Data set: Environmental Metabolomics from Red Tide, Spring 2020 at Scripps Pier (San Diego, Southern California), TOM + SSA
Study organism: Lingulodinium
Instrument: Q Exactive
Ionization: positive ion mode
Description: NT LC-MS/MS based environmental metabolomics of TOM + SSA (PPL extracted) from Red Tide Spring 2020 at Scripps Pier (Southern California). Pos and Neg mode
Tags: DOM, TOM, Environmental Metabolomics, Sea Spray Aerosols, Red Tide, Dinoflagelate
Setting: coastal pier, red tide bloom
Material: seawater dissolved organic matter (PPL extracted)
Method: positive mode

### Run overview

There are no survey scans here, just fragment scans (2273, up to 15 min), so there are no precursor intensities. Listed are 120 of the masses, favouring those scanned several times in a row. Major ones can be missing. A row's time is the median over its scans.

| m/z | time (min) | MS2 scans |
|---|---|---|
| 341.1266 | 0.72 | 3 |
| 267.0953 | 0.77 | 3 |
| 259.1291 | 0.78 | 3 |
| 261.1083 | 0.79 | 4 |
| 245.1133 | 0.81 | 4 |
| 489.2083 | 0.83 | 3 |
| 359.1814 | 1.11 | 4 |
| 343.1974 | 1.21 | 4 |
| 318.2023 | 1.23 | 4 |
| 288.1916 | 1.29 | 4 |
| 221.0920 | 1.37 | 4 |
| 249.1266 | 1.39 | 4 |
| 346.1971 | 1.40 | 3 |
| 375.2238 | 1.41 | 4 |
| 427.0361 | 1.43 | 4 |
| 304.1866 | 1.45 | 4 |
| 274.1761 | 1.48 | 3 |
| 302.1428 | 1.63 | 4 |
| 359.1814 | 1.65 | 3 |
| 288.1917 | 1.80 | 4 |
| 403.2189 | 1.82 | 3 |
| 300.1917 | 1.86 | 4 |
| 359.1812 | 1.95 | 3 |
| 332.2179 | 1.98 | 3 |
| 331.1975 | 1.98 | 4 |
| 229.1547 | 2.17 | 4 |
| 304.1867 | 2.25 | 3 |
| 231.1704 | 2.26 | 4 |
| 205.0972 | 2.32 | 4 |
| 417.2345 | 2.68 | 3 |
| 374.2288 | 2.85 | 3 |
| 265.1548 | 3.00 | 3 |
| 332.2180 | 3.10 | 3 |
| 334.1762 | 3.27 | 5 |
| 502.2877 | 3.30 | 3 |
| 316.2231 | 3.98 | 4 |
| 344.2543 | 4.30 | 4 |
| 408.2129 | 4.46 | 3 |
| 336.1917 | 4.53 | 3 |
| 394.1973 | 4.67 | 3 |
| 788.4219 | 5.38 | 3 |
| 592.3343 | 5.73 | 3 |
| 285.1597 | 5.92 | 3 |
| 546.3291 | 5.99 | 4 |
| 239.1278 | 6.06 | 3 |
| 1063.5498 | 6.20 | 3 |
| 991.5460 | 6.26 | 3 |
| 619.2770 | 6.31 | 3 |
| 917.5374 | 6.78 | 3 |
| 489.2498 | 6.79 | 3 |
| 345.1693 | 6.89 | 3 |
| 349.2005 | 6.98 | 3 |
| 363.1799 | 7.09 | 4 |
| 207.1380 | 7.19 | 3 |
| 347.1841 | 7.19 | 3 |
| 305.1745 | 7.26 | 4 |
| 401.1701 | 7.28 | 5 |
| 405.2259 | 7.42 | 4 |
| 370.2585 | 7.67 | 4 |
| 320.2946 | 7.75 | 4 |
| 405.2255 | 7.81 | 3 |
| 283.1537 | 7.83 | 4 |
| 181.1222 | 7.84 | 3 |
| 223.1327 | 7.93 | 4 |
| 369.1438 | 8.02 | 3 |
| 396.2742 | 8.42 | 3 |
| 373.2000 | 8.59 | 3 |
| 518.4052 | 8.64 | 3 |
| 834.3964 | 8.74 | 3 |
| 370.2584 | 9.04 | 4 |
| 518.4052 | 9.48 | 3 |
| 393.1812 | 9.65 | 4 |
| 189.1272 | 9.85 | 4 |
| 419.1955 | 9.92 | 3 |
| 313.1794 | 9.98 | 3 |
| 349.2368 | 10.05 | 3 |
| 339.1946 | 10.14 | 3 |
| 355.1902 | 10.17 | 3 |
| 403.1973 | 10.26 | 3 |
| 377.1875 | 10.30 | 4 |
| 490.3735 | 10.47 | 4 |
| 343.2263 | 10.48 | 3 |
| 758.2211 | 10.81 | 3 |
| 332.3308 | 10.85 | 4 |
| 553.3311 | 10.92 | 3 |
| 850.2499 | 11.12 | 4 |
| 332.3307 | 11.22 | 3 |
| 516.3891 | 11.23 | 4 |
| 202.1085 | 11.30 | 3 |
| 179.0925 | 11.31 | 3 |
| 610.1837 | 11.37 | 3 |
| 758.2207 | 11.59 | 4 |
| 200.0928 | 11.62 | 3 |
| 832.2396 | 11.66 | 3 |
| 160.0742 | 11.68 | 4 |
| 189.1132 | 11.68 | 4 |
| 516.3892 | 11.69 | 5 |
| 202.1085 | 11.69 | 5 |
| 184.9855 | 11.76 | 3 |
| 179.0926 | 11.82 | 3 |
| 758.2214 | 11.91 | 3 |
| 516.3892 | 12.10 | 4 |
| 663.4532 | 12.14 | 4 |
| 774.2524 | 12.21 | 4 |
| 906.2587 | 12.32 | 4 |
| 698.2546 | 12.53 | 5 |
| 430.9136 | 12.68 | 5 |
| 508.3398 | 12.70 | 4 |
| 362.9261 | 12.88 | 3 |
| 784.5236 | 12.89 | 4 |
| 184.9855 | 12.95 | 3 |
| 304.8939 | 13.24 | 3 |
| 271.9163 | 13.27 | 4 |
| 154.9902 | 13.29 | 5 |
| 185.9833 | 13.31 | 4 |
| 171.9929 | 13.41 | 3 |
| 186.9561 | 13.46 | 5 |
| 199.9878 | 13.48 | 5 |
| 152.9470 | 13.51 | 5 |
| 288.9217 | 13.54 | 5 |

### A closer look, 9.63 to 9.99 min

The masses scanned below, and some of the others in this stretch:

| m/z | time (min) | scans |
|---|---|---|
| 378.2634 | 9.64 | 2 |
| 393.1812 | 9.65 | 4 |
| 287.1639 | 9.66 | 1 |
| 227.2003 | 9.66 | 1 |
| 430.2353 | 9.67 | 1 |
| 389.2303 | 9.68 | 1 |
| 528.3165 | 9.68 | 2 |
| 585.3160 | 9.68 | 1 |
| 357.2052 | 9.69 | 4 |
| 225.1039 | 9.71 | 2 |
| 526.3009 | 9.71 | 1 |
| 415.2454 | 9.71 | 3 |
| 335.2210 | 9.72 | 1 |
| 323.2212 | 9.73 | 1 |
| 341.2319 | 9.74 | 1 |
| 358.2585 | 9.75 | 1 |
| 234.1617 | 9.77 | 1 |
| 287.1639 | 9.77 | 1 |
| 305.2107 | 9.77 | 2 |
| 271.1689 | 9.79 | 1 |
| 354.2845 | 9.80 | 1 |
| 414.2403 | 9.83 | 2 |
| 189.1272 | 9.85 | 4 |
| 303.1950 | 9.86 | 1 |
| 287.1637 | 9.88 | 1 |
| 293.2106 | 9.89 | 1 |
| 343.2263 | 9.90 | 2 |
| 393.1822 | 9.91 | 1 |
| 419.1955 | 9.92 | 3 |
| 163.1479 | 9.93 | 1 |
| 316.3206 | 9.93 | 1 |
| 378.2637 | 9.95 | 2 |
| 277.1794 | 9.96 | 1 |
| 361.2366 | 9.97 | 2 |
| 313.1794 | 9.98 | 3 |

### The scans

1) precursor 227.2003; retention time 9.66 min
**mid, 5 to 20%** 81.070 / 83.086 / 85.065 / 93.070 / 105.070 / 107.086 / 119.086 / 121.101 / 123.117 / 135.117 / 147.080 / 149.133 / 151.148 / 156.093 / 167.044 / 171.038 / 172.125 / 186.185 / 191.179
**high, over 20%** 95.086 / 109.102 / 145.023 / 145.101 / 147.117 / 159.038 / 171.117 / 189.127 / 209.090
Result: Likely formula C14H26O2 ([M+H]+, ion C14H27O2+). Much of the strong signal is not assigned to this ion.

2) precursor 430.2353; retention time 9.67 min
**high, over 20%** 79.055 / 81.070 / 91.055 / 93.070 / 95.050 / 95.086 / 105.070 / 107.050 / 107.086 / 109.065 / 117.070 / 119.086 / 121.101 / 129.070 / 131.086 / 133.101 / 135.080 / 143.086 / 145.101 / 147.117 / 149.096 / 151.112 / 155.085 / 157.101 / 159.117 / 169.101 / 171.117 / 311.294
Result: By mass alone: 171.117 C13H15+, 169.101 C13H13+, 159.117 C12H15+, 157.101 C12H13+, 155.085 C12H11+, 151.112 C10H15O+, 149.096 C10H13O+, 147.117 C11H15+, 145.101 C11H13+, 143.086 C11H11+, 135.080 C9H11O+, 133.101 C10H13+, 131.086 C10H11+, 129.070 C10H9+, 121.101 C9H13+, 119.086 C9H11+, 117.070 C9H9+, 109.065 C7H9O+, 107.086 C8H11+, 107.050 C7H7O+, 105.070 C8H9+, 95.086 C7H11+, 95.050 C6H7O+, 93.070 C7H9+, 91.055 C7H7+, 81.070 C6H9+, 79.055 C6H7+. Candidate ion formulas, none certain: C21H37NO6P+, score 0.21.

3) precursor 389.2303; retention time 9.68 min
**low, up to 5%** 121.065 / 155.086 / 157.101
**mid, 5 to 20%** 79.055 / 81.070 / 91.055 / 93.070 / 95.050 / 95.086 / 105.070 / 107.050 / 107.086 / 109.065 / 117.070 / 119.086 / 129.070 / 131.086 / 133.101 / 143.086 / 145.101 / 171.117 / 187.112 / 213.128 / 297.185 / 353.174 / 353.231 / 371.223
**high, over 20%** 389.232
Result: Likely formula C21H34O5 ([M+Na]+, ion C21H34NaO5+). A better scan would help confirm this. Confidence 0.81.
Peak assignments:
79.055 C6H7+
81.070 C6H9+
91.055 C7H7+
93.070 C7H9+
95.050 C6H7O+
95.086 C7H11+
105.070 C8H9+
107.050 C7H7O+
107.086 C8H11+
109.065 C7H9O+
117.070 C9H9+
119.086 C9H11+
121.065 C8H9O+
129.070 C10H9+
131.086 C10H11+
133.101 C10H13+
143.086 C11H11+
145.101 C11H13+
155.086 C12H11+
157.101 C12H13+
171.117 C13H15+
187.112 C13H15O+
213.128 C15H17O+
297.185 C20H25O2+
389.232 C21H34NaO5+ (precursor)

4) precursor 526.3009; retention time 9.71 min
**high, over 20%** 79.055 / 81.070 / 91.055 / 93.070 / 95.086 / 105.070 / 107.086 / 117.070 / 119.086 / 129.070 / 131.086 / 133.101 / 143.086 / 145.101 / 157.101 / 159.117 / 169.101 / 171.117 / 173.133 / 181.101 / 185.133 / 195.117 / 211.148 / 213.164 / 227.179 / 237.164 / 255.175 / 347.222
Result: Likely formula C27H40O9 ([M+NH4]+, ion C27H44NO9+). Confidence 0.79.
Peak assignments:
79.055 C6H7+
81.070 C6H9+
91.055 C7H7+
93.070 C7H9+
95.086 C7H11+
105.070 C8H9+
107.086 C8H11+
117.070 C9H9+
119.086 C9H11+
129.070 C10H9+
131.086 C10H11+
133.101 C10H13+
143.086 C11H11+
145.101 C11H13+
157.101 C12H13+
159.117 C12H15+
169.101 C13H13+
171.117 C13H15+
173.133 C13H17+
181.101 C14H13+
185.133 C14H17+
195.117 C15H15+
211.148 C16H19+
213.164 C16H21+
227.179 C17H23+
237.164 C18H21+
255.175 C18H23O+
347.222 C21H31O4+ (C6H13NO5 lost)

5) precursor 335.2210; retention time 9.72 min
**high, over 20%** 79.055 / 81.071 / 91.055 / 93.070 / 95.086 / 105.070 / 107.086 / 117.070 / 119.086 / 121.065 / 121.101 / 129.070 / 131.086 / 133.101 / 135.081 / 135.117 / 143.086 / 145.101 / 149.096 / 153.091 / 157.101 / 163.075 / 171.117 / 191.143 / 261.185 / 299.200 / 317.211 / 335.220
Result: The ion is C20H31O4+. Confidence 1.00.
Peak assignments:
79.055 C6H7+
81.071 C6H9+
91.055 C7H7+
93.070 C7H9+
95.086 C7H11+
105.070 C8H9+
107.086 C8H11+
117.070 C9H9+
119.086 C9H11+
121.065 C8H9O+
121.101 C9H13+
129.070 C10H9+
131.086 C10H11+
133.101 C10H13+
135.081 C9H11O+
135.117 C10H15+
143.086 C11H11+ (C9H20O4 lost)
145.101 C11H13+ (C9H18O4 lost)
149.096 C10H13O+ (C10H18O3 lost)
153.091 C9H13O2+ (C11H18O2 lost)
157.101 C12H13+ (C8H18O4 lost)
163.075 C10H11O2+ (C10H20O2 lost)
171.117 C13H15+ (C7H16O4 lost)
191.143 C13H19O+ (C7H12O3 lost)
261.185 C17H25O2+ (C3H6O2 lost)
299.200 C20H27O2+ (2 H2O lost)
317.211 C20H29O3+ (H2O lost)
335.220 C20H31O4+ (precursor)
Chance of each structure for C20H30O4 [M+H]+:
CC(C)C1(O)C=C2C(=O)CC3C(C)(C(=O)O)CCCC3(C)C2CC1 7%
bicyclo-PGE2, CCCCC1C(=O)CCC2C(CC=CCCCC(=O)O)C(=O)CC12 7%
something else 86%

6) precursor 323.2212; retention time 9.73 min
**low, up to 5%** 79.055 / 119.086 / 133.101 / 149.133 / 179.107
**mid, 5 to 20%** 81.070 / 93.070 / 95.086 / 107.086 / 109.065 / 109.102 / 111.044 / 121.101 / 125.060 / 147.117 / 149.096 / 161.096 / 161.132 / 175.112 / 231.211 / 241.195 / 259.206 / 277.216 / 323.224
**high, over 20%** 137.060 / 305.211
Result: Likely formula C19H30O4 ([M+H]+, ion C19H31O4+). Confidence 0.76.
Peak assignments:
79.055 C6H7+
81.070 C6H9+
93.070 C7H9+
95.086 C7H11+
107.086 C8H11+
109.065 C7H9O+
109.102 C8H13+
111.044 C6H7O2+
119.086 C9H11+
121.101 C9H13+
125.060 C7H9O2+ (C12H22O2 lost)
133.101 C10H13+ (C9H18O4 lost)
137.060 C8H9O2+ (C11H22O2 lost)
147.117 C11H15+ (C8H16O4 lost)
149.096 C10H13O+ (C9H18O3 lost)
149.133 C11H17+ (C8H14O4 lost)
161.096 C11H13O+ (C8H18O3 lost)
161.132 C12H17+ (C7H14O4 lost)
175.112 C12H15O+ (C7H16O3 lost)
179.107 C11H15O2+ (C8H16O2 lost)
231.211 C17H27+ (C2H4O4 lost)
241.195 C18H25+
259.206 C18H27O+ (CH2O2 + H2O lost)
277.216 C18H29O2+ (CH2O2 lost)
305.211 C19H29O3+ (H2O lost)
323.224 C19H31O4+ (precursor)

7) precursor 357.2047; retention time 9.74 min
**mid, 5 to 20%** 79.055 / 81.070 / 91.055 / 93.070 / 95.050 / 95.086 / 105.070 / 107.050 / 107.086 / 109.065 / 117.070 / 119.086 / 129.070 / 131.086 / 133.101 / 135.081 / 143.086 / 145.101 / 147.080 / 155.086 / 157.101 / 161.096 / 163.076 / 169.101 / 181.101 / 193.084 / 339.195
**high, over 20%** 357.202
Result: The ion is C20H30NaO4+. This ion alone may not settle the call. Confidence 0.93.
Peak assignments:
79.055 C6H7+
81.070 C6H9+
91.055 C7H7+
93.070 C7H9+
95.050 C6H7O+
95.086 C7H11+
105.070 C8H9+
107.050 C7H7O+
107.086 C8H11+
109.065 C7H9O+
117.070 C9H9+
119.086 C9H11+
129.070 C10H9+
131.086 C10H11+
133.101 C10H13+
135.081 C9H11O+
143.086 C11H11+
145.101 C11H13+
147.080 C10H11O+
155.086 C12H11+
157.101 C12H13+
161.096 C11H13O+ (C9H17NaO3 lost)
163.076 C10H11O2+ (C10H19NaO2 lost)
169.101 C13H13+
181.101 C14H13+
193.084 C9H14NaO3+ (C11H16O lost)
357.202 C20H30NaO4+ (precursor)

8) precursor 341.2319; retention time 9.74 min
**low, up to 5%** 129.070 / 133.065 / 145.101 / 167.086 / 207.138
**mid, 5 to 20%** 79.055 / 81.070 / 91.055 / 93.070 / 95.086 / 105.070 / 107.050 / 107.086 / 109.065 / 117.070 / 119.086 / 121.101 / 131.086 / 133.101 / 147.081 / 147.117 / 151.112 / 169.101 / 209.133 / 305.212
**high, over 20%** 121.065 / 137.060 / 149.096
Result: The ion is C19H33O5+. Confidence 1.00.
Peak assignments:
79.055 C6H7+
81.070 C6H9+
91.055 C7H7+
93.070 C7H9+
95.086 C7H11+
105.070 C8H9+
107.050 C7H7O+
107.086 C8H11+
109.065 C7H9O+
117.070 C9H9+
119.086 C9H11+
121.065 C8H9O+
121.101 C9H13+
129.070 C10H9+
131.086 C10H11+
133.065 C9H9O+
133.101 C10H13+
137.060 C8H9O2+
145.101 C11H13+
147.081 C10H11O+
147.117 C11H15+ (C8H18O5 lost)
149.096 C10H13O+ (C9H20O4 lost)
151.112 C10H15O+ (C9H18O4 lost)
167.086 C13H11+
169.101 C13H13+
207.138 C13H19O2+ (C6H14O3 lost)
209.133 C16H17+
305.212 C19H29O3+ (2 H2O lost)

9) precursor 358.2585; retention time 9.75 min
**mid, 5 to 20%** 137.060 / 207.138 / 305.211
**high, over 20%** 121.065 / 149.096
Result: Precursor ion composition C19H36NO5+; no structure assigned.
Peak assignments:
121.065 C8H9O+
137.060 C8H9O2+
149.096 C10H13O+
305.211 C19H29O3+ (2 H2O + NH3 lost)

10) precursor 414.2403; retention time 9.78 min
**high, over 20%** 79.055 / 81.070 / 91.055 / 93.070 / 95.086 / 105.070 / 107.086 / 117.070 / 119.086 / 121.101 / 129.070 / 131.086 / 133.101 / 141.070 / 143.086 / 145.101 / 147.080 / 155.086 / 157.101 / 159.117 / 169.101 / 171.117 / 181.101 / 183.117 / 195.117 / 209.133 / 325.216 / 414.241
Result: Likely formula C22H33ClO4 ([M+NH4]+, ion C22H37ClNO4+). This ion alone may not settle the call. Confidence 0.76.
Peak assignments:
79.055 C6H7+
81.070 C6H9+
91.055 C7H7+
93.070 C7H9+
95.086 C7H11+
105.070 C8H9+
107.086 C8H11+
117.070 C9H9+
119.086 C9H11+
121.101 C9H13+
129.070 C10H9+
131.086 C10H11+
133.101 C10H13+
141.070 C11H9+
143.086 C11H11+
145.101 C11H13+
147.080 C10H11O+
155.086 C12H11+
157.101 C12H13+
159.117 C12H15+
169.101 C13H13+
171.117 C13H15+
181.101 C14H13+
183.117 C14H15+
195.117 C15H15+
209.133 C16H17+
414.241 C22H37ClNO4+ (precursor)

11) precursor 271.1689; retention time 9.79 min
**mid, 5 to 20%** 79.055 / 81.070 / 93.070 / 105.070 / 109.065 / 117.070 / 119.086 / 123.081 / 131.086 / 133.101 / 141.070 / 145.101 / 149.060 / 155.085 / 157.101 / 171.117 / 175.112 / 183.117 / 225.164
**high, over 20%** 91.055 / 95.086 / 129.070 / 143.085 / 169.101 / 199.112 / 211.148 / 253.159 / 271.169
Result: The ion is C18H23O2+. Confidence 1.00.
Peak assignments:
79.055 C6H7+ (C12H16O2 lost)
81.070 C6H9+ (C12H14O2 lost)
91.055 C7H7+ (C11H16O2 lost)
93.070 C7H9+ (C11H14O2 lost)
95.086 C7H11+ (C11H12O2 lost)
105.070 C8H9+ (C10H14O2 lost)
109.065 C7H9O+ (C11H14O lost)
117.070 C9H9+ (C9H14O2 lost)
119.086 C9H11+ (C9H12O2 lost)
123.081 C8H11O+ (C10H12O lost)
129.070 C10H9+ (C8H14O2 lost)
131.086 C10H11+ (C8H12O2 lost)
133.101 C10H13+ (C8H10O2 lost)
141.070 C11H9+ (C7H14O2 lost)
143.085 C11H11+ (C7H12O2 lost)
145.101 C11H13+ (C7H10O2 lost)
149.060 C9H9O2+ (C9H14 lost)
155.085 C12H11+ (C6H12O2 lost)
157.101 C12H13+ (C6H10O2 lost)
169.101 C13H13+ (C5H10O2 lost)
171.117 C13H15+ (C5H8O2 lost)
175.112 C12H15O+ (C6H8O lost)
183.117 C14H15+ (C4H8O2 lost)
199.112 C14H15O+ (C4H8O lost)
211.148 C16H19+ (C2H4O2 lost)
225.164 C17H21+ (CH2O2 lost)
253.159 C18H21O+ (H2O lost)
271.169 C18H23O2+ (precursor)

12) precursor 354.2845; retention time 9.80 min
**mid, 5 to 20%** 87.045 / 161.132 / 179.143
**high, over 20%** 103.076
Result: By mass alone: 103.076 C5H11O2+, 87.045 C4H7O2+.

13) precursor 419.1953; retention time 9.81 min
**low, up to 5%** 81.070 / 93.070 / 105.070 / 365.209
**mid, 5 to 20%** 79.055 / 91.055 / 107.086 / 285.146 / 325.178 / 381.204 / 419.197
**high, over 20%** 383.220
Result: Likely formula C22H33ClO4 ([M+Na]+, ion C22H33ClNaO4+). Confidence 0.83.
Peak assignments:
79.055 C6H7+
81.070 C6H9+
91.055 C7H7+
93.070 C7H9+
105.070 C8H9+
107.086 C8H11+
285.146 C16H22NaO3+ (C6H11ClO lost)
325.178 C19H26NaO3+ (C3H7ClO lost)
383.220 C22H32NaO4+ (HCl lost)
419.197 C22H33ClNaO4+ (precursor)

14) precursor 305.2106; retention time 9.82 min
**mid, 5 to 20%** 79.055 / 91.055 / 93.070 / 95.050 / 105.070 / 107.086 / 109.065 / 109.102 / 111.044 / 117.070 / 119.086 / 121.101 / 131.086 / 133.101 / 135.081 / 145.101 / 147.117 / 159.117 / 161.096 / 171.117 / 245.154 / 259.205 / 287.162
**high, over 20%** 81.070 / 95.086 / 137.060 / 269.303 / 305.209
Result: Elutes with scan 6, and the two masses fit one molecule, C19H30O4, as [M+H]+ there and [M+H-H2O]+ here. That would make the ion C19H29O3+.
Peak assignments:
79.055 C6H7+
81.070 C6H9+
91.055 C7H7+
93.070 C7H9+
95.050 C6H7O+
95.086 C7H11+
105.070 C8H9+
107.086 C8H11+ (C11H18O3 lost)
109.065 C7H9O+ (C12H20O2 lost)
109.102 C8H13+ (C11H16O3 lost)
111.044 C6H7O2+ (C13H22O lost)
117.070 C9H9+ (C10H20O3 lost)
119.086 C9H11+ (C10H18O3 lost)
121.101 C9H13+ (C10H16O3 lost)
131.086 C10H11+ (C9H18O3 lost)
133.101 C10H13+ (C9H16O3 lost)
135.081 C9H11O+ (C10H18O2 lost)
137.060 C8H9O2+ (C11H20O lost)
145.101 C11H13+ (C8H16O3 lost)
147.117 C11H15+ (C8H14O3 lost)
159.117 C12H15+ (C7H14O3 lost)
161.096 C11H13O+ (C8H16O2 lost)
171.117 C13H15+ (C6H14O3 lost)
245.154 C16H21O2+ (C3H8O lost)
305.209 C19H29O3+ (precursor)

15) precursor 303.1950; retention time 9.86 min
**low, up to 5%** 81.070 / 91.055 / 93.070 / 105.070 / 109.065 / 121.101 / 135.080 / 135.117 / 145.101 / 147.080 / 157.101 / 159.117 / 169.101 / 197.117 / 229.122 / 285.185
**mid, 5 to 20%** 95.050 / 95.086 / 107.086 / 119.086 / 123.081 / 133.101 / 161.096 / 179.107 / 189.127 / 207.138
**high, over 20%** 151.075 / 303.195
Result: The ion is C19H27O3+. Confidence 1.00.
Peak assignments:
81.070 C6H9+
91.055 C7H7+
93.070 C7H9+
95.050 C6H7O+
95.086 C7H11+
105.070 C8H9+ (C11H18O3 lost)
107.086 C8H11+ (C11H16O3 lost)
109.065 C7H9O+ (C12H18O2 lost)
119.086 C9H11+ (C10H16O3 lost)
121.101 C9H13+ (C10H14O3 lost)
123.081 C8H11O+ (C11H16O2 lost)
133.101 C10H13+ (C9H14O3 lost)
135.080 C9H11O+ (C10H16O2 lost)
135.117 C10H15+ (C9H12O3 lost)
145.101 C11H13+ (C8H14O3 lost)
147.080 C10H11O+ (C9H16O2 lost)
151.075 C9H11O2+ (C10H16O lost)
157.101 C12H13+ (C7H14O3 lost)
159.117 C12H15+ (C7H12O3 lost)
161.096 C11H13O+ (C8H14O2 lost)
169.101 C13H13+ (C6H14O3 lost)
179.107 C11H15O2+ (C8H12O lost)
189.127 C13H17O+ (C6H10O2 lost)
197.117 C11H17O3+ (C8H10 lost)
207.138 C13H19O2+ (C6H8O lost)
229.122 C15H17O2+ (C4H10O lost)
285.185 C19H25O2+ (H2O lost)
303.195 C19H27O3+ (precursor)

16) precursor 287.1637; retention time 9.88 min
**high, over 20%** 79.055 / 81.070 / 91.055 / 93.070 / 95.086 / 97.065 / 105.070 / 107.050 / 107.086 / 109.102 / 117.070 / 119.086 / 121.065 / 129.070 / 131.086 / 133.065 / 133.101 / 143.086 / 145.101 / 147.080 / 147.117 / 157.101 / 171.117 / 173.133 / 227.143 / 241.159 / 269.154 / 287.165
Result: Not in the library, but it fragments like 11-Ketotestosterone (CC12CCC(=O)C=C1CCC1C2C(=O)CC2(C)C(O)CCC12) offset by -16.0313 = -CH4. Ion C18H23O3+, neutral C18H22O3. The link is tentative.
Peak assignments:
79.055 C6H7+
81.070 C6H9+
91.055 C7H7+ (C11H16O3 lost)
93.070 C7H9+ (C11H14O3 lost)
95.086 C7H11+ (C11H12O3 lost)
97.065 C6H9O+ (C12H14O2 lost)
105.070 C8H9+ (C10H14O3 lost)
107.050 C7H7O+ (C11H16O2 lost)
107.086 C8H11+ (C10H12O3 lost)
117.070 C9H9+ (C9H14O3 lost)
119.086 C9H11+ (C9H12O3 lost)
121.065 C8H9O+ (C10H14O2 lost)
129.070 C10H9+ (C8H14O3 lost)
131.086 C10H11+ (C8H12O3 lost)
133.065 C9H9O+ (C9H14O2 lost)
133.101 C10H13+ (C8H10O3 lost)
143.086 C11H11+ (C7H12O3 lost)
145.101 C11H13+ (C7H10O3 lost)
147.080 C10H11O+ (C8H12O2 lost)
147.117 C11H15+ (C7H8O3 lost)
157.101 C12H13+ (C6H10O3 lost)
171.117 C13H15+ (C5H8O3 lost)
227.143 C16H19O+ (C2H4O2 lost)
241.159 C17H21O+ (CH2O2 lost)
287.165 C18H23O3+ (precursor)

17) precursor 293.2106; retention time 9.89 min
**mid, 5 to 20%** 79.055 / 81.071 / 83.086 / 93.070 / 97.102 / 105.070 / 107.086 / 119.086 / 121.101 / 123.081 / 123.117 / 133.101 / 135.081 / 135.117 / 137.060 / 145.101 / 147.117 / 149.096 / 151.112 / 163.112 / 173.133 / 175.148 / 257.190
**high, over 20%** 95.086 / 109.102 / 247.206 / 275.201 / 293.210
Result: The ion is C18H29O3+. Confidence 0.98.
Peak assignments:
79.055 C6H7+
81.071 C6H9+
83.086 C6H11+
93.070 C7H9+
95.086 C7H11+ (C11H18O3 lost)
97.102 C7H13+ (C11H16O3 lost)
105.070 C8H9+ (C10H20O3 lost)
107.086 C8H11+ (C10H18O3 lost)
109.102 C8H13+ (C10H16O3 lost)
119.086 C9H11+ (C9H18O3 lost)
121.101 C9H13+ (C9H16O3 lost)
123.081 C8H11O+ (C10H18O2 lost)
123.117 C9H15+ (C9H14O3 lost)
133.101 C10H13+ (C8H16O3 lost)
135.081 C9H11O+ (C9H18O2 lost)
135.117 C10H15+ (C8H14O3 lost)
137.060 C8H9O2+ (C10H20O lost)
145.101 C11H13+ (C7H16O3 lost)
147.117 C11H15+ (C7H14O3 lost)
149.096 C10H13O+ (C8H16O2 lost)
151.112 C10H15O+ (C8H14O2 lost)
163.112 C11H15O+ (C7H14O2 lost)
173.133 C13H17+ (C5H12O3 lost)
175.148 C13H19+ (C5H10O3 lost)
247.206 C17H27O+ (CH2O2 lost)
257.190 C18H25O+ (2 H2O lost)
275.201 C18H27O2+ (H2O lost)
293.210 C18H29O3+ (precursor)

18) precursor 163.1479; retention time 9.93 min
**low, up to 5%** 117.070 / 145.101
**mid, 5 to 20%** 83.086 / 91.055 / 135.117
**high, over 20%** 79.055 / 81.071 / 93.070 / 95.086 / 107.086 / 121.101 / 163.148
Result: The ion is C12H19+. Confidence 1.00.
Peak assignments:
79.055 C6H7+ (C6H12 lost)
81.071 C6H9+ (C6H10 lost)
83.086 C6H11+ (C6H8 lost)
91.055 C7H7+ (C5H12 lost)
93.070 C7H9+ (C5H10 lost)
95.086 C7H11+ (C5H8 lost)
107.086 C8H11+ (C4H8 lost)
121.101 C9H13+ (C3H6 lost)
135.117 C10H15+ (C2H4 lost)
163.148 C12H19+ (precursor)

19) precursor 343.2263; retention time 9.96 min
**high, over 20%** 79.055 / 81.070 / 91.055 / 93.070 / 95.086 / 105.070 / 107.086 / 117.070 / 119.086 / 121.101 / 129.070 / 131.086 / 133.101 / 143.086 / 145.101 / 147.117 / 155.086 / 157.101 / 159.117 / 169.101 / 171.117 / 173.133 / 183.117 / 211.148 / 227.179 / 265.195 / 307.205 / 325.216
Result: The ion is C22H31O3+. Confidence 1.00.
Peak assignments:
79.055 C6H7+
81.070 C6H9+
91.055 C7H7+
93.070 C7H9+
95.086 C7H11+
105.070 C8H9+
107.086 C8H11+
117.070 C9H9+
119.086 C9H11+
121.101 C9H13+
129.070 C10H9+
131.086 C10H11+
133.101 C10H13+
143.086 C11H11+
145.101 C11H13+ (C11H18O3 lost)
147.117 C11H15+ (C11H16O3 lost)
155.086 C12H11+ (C10H20O3 lost)
157.101 C12H13+ (C10H18O3 lost)
159.117 C12H15+ (C10H16O3 lost)
169.101 C13H13+ (C9H18O3 lost)
171.117 C13H15+ (C9H16O3 lost)
173.133 C13H17+ (C9H14O3 lost)
183.117 C14H15+ (C8H16O3 lost)
211.148 C16H19+ (C6H12O3 lost)
227.179 C17H23+ (C5H8O3 lost)
265.195 C20H25+ (C2H6O3 lost)
307.205 C22H27O+ (2 H2O lost)
325.216 C22H29O2+ (H2O lost)

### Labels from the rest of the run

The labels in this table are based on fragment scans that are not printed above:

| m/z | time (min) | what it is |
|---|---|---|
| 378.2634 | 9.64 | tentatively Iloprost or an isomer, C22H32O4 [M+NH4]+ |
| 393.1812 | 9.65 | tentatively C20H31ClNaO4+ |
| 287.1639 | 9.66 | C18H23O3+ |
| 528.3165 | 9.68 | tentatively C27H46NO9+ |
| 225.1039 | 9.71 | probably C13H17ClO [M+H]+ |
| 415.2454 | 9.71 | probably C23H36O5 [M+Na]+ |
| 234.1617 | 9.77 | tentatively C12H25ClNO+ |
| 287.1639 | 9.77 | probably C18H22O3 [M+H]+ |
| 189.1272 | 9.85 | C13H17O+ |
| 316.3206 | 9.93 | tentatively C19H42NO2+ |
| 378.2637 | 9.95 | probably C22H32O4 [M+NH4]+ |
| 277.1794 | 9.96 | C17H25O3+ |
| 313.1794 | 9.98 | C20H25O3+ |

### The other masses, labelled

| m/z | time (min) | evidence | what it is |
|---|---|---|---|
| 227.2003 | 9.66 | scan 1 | probably C14H26O2 [M+H]+ (the spectrum may be mixed) |
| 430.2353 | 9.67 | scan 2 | unknown |
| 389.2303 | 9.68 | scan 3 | probably C21H34O5 [M+Na]+ |
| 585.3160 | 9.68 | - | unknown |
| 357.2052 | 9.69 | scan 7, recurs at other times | probably C20H30NaO4+ (perhaps background, or a peak's tail) |
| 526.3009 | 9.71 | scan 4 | probably C27H40O9 [M+NH4]+ |
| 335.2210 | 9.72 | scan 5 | C20H31O4+ |
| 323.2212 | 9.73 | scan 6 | probably C19H30O4 [M+H]+ |
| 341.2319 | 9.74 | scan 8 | C19H33O5+ |
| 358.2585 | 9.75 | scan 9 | C19H36NO5+ |
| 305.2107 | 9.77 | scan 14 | C19H29O3+ |
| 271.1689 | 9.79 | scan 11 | C18H23O2+ |
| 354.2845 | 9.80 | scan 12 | unknown |
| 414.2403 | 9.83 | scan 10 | probably C22H33ClO4 [M+NH4]+ |
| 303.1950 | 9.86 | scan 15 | C19H27O3+ |
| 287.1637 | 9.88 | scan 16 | C18H23O3+ |
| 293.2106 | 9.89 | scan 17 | C18H29O3+ |
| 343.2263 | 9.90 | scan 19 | C22H31O3+ |
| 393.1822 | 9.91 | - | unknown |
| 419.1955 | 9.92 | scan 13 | probably C22H33ClO4 [M+Na]+ |
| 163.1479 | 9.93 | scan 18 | C12H19+ |
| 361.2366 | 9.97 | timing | probably [M+H]+ of the molecule that gives 378.2637 (C22H32O4) |

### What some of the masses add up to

- At 9.95 min, 2 masses probably come from one molecule, C22H32O4: 378.2637 [M+NH4]+ and 361.2366 [M+H]+.